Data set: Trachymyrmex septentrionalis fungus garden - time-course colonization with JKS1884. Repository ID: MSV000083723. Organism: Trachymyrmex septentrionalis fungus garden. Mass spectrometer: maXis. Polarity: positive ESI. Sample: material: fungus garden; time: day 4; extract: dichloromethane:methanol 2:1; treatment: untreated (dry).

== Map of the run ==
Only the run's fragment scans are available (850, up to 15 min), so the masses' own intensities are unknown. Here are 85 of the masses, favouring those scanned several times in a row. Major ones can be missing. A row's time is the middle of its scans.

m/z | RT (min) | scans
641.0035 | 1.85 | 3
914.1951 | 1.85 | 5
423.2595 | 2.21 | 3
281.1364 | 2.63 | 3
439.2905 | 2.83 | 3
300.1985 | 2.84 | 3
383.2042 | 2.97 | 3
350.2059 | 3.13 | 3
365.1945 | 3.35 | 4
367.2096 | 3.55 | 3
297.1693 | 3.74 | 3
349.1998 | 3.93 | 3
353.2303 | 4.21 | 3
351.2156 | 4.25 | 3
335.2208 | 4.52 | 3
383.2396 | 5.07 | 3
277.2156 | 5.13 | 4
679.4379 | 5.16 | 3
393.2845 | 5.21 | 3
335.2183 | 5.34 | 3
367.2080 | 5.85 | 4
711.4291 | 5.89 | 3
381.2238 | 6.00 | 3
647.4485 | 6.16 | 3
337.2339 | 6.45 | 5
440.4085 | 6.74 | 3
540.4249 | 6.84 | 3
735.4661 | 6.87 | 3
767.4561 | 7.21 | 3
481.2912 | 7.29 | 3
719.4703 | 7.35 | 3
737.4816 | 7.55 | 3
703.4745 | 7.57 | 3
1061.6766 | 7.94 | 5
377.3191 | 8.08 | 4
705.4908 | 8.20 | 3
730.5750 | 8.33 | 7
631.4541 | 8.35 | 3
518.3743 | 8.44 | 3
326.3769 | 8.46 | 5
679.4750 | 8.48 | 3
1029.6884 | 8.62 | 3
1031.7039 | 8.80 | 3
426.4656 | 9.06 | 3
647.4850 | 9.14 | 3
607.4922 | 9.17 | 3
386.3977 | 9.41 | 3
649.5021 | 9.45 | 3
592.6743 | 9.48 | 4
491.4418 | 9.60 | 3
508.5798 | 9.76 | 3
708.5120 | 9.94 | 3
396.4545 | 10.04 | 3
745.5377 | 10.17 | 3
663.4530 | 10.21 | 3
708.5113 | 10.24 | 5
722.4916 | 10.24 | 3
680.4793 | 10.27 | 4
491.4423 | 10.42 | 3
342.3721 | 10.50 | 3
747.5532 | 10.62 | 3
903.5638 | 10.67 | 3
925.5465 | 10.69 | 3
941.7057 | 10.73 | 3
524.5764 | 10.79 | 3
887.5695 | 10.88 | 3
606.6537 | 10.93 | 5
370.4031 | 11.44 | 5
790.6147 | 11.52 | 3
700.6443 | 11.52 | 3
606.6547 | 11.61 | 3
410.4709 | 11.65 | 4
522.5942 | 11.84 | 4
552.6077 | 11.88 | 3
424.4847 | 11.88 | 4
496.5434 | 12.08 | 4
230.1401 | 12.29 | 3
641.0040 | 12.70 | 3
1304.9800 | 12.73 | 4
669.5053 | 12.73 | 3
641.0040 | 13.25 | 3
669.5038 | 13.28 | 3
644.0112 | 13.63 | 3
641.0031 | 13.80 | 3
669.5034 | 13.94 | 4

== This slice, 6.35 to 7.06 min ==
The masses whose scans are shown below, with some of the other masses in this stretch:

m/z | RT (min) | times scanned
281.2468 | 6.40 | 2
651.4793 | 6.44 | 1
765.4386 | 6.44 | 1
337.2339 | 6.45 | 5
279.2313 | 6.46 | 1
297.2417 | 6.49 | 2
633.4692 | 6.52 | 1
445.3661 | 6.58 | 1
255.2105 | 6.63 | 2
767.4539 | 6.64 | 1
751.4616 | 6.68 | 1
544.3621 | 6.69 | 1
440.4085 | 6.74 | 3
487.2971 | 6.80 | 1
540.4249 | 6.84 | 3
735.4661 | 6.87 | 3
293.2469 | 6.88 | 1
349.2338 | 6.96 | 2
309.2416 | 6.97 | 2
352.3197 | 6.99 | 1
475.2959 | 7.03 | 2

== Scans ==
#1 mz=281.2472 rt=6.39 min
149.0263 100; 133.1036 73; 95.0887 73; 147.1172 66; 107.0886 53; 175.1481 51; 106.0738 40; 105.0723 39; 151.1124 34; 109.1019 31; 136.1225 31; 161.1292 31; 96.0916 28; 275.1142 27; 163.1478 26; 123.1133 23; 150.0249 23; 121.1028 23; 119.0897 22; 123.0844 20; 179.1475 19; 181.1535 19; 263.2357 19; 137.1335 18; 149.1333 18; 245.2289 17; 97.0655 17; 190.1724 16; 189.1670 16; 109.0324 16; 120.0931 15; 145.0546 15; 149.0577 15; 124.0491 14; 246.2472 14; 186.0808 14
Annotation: Ion formula C18H33O2+; adduct and structure open. This scan alone may not settle the call. Some main peaks are unassigned, so the spectrum may be mixed.

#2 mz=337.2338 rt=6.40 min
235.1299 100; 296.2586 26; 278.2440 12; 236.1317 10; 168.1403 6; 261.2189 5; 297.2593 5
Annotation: Best ion formula, uncertain: C18H34NaO4+. This scan alone may not settle the call.

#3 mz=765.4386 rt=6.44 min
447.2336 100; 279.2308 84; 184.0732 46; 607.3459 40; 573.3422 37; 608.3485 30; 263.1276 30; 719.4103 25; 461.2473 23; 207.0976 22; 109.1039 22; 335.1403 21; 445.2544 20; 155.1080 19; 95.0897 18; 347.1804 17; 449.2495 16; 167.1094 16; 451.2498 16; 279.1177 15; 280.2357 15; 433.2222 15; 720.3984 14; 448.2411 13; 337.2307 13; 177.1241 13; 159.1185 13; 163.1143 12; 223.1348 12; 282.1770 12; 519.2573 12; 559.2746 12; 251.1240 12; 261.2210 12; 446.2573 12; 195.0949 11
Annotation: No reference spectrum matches. No confident formula. Low-mass fragments fit 159.1185 C12H15+, 155.1080 C9H15O2+.

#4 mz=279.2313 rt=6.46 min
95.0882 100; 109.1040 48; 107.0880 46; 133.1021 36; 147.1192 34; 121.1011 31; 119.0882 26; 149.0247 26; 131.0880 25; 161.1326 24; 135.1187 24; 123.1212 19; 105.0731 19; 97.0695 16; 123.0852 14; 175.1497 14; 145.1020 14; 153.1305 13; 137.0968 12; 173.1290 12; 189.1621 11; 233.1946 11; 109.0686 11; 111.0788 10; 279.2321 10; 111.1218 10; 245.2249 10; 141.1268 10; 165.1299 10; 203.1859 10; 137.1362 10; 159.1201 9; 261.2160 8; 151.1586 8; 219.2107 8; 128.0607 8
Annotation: Assigned product ions: 133.1021 C10H13+, 121.1011 C9H13+. Ion formula C18H31O2+; adduct and structure open. Some main peaks are unassigned, so the spectrum may be mixed.

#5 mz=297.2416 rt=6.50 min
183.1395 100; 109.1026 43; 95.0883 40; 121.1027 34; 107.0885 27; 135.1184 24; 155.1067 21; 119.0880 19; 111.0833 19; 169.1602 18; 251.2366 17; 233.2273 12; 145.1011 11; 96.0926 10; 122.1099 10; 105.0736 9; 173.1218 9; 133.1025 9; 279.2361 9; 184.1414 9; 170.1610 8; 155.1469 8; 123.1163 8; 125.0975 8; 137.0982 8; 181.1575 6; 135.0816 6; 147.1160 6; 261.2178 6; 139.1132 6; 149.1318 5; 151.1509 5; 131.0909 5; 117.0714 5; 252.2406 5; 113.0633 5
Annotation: Ion C18H33O3+, likely [M+H]+ of C18H32O3; structure open.

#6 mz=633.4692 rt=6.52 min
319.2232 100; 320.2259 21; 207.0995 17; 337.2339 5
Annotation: Best ion formula, uncertain: C36H66NaO7+. This ion alone may not settle the call.

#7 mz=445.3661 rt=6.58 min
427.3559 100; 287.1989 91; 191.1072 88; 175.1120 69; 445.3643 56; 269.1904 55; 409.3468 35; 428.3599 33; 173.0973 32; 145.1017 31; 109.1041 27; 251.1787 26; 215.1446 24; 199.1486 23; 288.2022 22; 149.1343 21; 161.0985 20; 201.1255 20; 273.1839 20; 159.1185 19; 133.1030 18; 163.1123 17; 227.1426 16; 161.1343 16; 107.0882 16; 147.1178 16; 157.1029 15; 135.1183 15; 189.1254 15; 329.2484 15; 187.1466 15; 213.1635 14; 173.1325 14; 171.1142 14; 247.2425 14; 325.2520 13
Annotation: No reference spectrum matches. No confident formula. Losses from the precursor: 2 H2O to 409.3468. Low-mass fragments fit 161.1343 C12H17+, 159.1185 C12H15+, 149.1343 C11H17+, 147.1178 C11H15+, 145.1017 C11H13+.

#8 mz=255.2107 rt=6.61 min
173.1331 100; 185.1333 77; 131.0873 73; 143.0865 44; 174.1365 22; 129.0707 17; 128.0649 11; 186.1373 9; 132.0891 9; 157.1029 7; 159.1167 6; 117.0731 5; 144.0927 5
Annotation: Ion formula C19H27+; adduct and structure open.
Possible structures (probability):
- 0.31 18-Norabieta-8,11,13-trien-4-ol, CC(C)c1ccc2c(c1)CCC1C(C)(O)CCCC21C as [M+H-H2O]+
- 0.06 CC1=CCCC2(C)c3ccc(C(C)C)cc3CCC12 as [M+H]+ (in silico)
- 0.04 CC1=CCC2(C)c3ccc(C(C)C)cc3CCC2C1 as [M+H]+
- 0.59 none of these

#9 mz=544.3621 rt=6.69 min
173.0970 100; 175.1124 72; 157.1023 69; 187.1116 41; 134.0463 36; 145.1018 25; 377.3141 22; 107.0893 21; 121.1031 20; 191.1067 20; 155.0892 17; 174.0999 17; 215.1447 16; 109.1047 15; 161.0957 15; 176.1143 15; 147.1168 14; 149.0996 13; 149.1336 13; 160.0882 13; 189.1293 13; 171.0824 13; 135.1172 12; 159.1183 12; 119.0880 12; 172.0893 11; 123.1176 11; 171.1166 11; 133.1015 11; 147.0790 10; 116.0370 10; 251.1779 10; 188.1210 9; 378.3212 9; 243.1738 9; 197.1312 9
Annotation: Peaks explained: 175.1124 C12H15O+, 173.0970 C12H13O+, 157.1023 C12H13+. Best ion formula, uncertain: C32H50NO6+.

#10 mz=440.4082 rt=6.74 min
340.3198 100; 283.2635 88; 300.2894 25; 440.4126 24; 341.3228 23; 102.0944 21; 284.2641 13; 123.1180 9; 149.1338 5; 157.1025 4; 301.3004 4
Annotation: Best ion formula, uncertain: C27H54NO3+. This scan alone may not settle the call.

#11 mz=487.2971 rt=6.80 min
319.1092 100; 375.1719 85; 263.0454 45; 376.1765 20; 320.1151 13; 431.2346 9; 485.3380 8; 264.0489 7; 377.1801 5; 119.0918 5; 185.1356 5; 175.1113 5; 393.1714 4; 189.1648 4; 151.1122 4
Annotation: [M+H]+ of C29H43O4P; best candidate, uncertain: CC(C)(C)c1cc2c(c(C(C)(C)C)c1)OP(=O)(O)Oc1c(cc(C(C)(C)C)cc1C(C)(C)C)C2. This scan alone may not settle the call.
Possible structures for C29H43O4P [M+H]+ (probability):
- 0.52 CC(C)(C)c1cc2c(c(C(C)(C)C)c1)OP(=O)(O)Oc1c(cc(C(C)(C)C)cc1C(C)(C)C)C2
- 0.48 none of these

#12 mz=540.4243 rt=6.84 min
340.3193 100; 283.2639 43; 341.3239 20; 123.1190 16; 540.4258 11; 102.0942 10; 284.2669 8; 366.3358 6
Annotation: Best ion formula, uncertain: C31H58NO6+. This scan alone may not settle the call.

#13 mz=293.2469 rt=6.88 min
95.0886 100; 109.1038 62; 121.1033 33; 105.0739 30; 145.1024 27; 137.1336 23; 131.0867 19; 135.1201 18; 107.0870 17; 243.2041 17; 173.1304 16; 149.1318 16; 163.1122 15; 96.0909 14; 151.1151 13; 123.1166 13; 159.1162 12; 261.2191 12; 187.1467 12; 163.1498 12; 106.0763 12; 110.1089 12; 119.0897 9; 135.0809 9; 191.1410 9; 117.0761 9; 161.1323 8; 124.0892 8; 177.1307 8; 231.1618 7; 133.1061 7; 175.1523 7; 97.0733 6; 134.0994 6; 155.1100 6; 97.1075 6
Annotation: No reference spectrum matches. No confident formula. Low-mass fragments fit 137.1336 C10H17+.

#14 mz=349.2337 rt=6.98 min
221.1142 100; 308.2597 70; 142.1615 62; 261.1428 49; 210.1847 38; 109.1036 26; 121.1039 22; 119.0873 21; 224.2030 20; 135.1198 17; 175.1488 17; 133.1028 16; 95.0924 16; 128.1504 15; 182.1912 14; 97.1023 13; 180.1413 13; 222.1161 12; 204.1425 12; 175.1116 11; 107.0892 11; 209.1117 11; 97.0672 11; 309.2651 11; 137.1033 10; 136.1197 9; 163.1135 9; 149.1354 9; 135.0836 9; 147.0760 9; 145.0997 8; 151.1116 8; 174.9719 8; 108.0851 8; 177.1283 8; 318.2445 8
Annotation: Best ion formula, uncertain: C19H34NaO4+. This scan alone may not settle the call. Some main peaks are unassigned, so the spectrum may be mixed.

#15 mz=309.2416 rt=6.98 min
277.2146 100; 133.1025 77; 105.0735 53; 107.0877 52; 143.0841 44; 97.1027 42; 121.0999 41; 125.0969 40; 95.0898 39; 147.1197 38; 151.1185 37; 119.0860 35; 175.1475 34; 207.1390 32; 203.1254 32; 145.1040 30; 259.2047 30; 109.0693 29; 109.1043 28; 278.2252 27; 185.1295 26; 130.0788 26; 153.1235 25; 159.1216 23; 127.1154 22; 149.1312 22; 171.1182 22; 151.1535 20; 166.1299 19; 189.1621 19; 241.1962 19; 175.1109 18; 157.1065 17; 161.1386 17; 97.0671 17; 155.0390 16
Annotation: Best ion formula, uncertain: C19H33O3+.

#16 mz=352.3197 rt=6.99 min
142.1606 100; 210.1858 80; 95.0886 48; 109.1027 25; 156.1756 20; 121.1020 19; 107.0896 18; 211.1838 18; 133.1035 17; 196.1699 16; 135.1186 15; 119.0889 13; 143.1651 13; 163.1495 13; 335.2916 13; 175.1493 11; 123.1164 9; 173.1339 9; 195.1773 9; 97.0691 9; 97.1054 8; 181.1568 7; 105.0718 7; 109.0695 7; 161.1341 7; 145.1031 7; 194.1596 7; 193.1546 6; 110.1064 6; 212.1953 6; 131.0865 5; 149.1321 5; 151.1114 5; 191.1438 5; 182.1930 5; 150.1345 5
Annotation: Ion formula C22H42NO2+; adduct and structure open. This scan alone may not settle the call.

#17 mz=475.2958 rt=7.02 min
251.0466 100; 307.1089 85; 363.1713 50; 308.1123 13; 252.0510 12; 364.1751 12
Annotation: Ion C28H44O4P+, likely [M+H]+ of C28H43O4P; structure open. Class: Organic phosphoric acids and derivatives.

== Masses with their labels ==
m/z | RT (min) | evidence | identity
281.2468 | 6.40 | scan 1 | probably C18H33O2+ (the spectrum may be mixed)
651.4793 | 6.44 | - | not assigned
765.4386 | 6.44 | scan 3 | not assigned
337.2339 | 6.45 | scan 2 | tentatively C18H34NaO4+
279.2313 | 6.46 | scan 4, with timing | probably [M+H-H2O]+ of the molecule that gives 297.2417 (C18H32O3)
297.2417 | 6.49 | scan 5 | probably C18H32O3 [M+H]+
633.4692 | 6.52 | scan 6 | tentatively C36H66NaO7+
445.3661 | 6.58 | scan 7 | not assigned
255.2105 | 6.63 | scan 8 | C19H27+
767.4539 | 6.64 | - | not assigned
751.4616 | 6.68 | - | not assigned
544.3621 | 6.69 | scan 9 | tentatively C32H50NO6+
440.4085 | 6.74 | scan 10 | tentatively C27H54NO3+
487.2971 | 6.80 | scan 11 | tentatively CC(C)(C)c1cc2c(c(C(C)(C)C)c1)OP(=O)(O)Oc1c(cc(C(C)(C)C)cc1C(C)(C)C)C2, C29H43O4P [M+H]+, usually a lab contaminant
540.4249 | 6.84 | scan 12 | tentatively C31H58NO6+
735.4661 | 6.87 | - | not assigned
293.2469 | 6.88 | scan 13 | not assigned
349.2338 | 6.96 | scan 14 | tentatively C19H34NaO4+ (the spectrum may be mixed)
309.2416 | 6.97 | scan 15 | tentatively C19H33O3+
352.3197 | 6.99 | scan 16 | probably C22H42NO2+
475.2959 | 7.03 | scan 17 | probably C28H43O4P [M+H]+

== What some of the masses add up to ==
- At 6.49 min, 2 masses probably come from one molecule, C18H32O3: 297.2417 [M+H]+ and 279.2313 [M+H-H2O]+.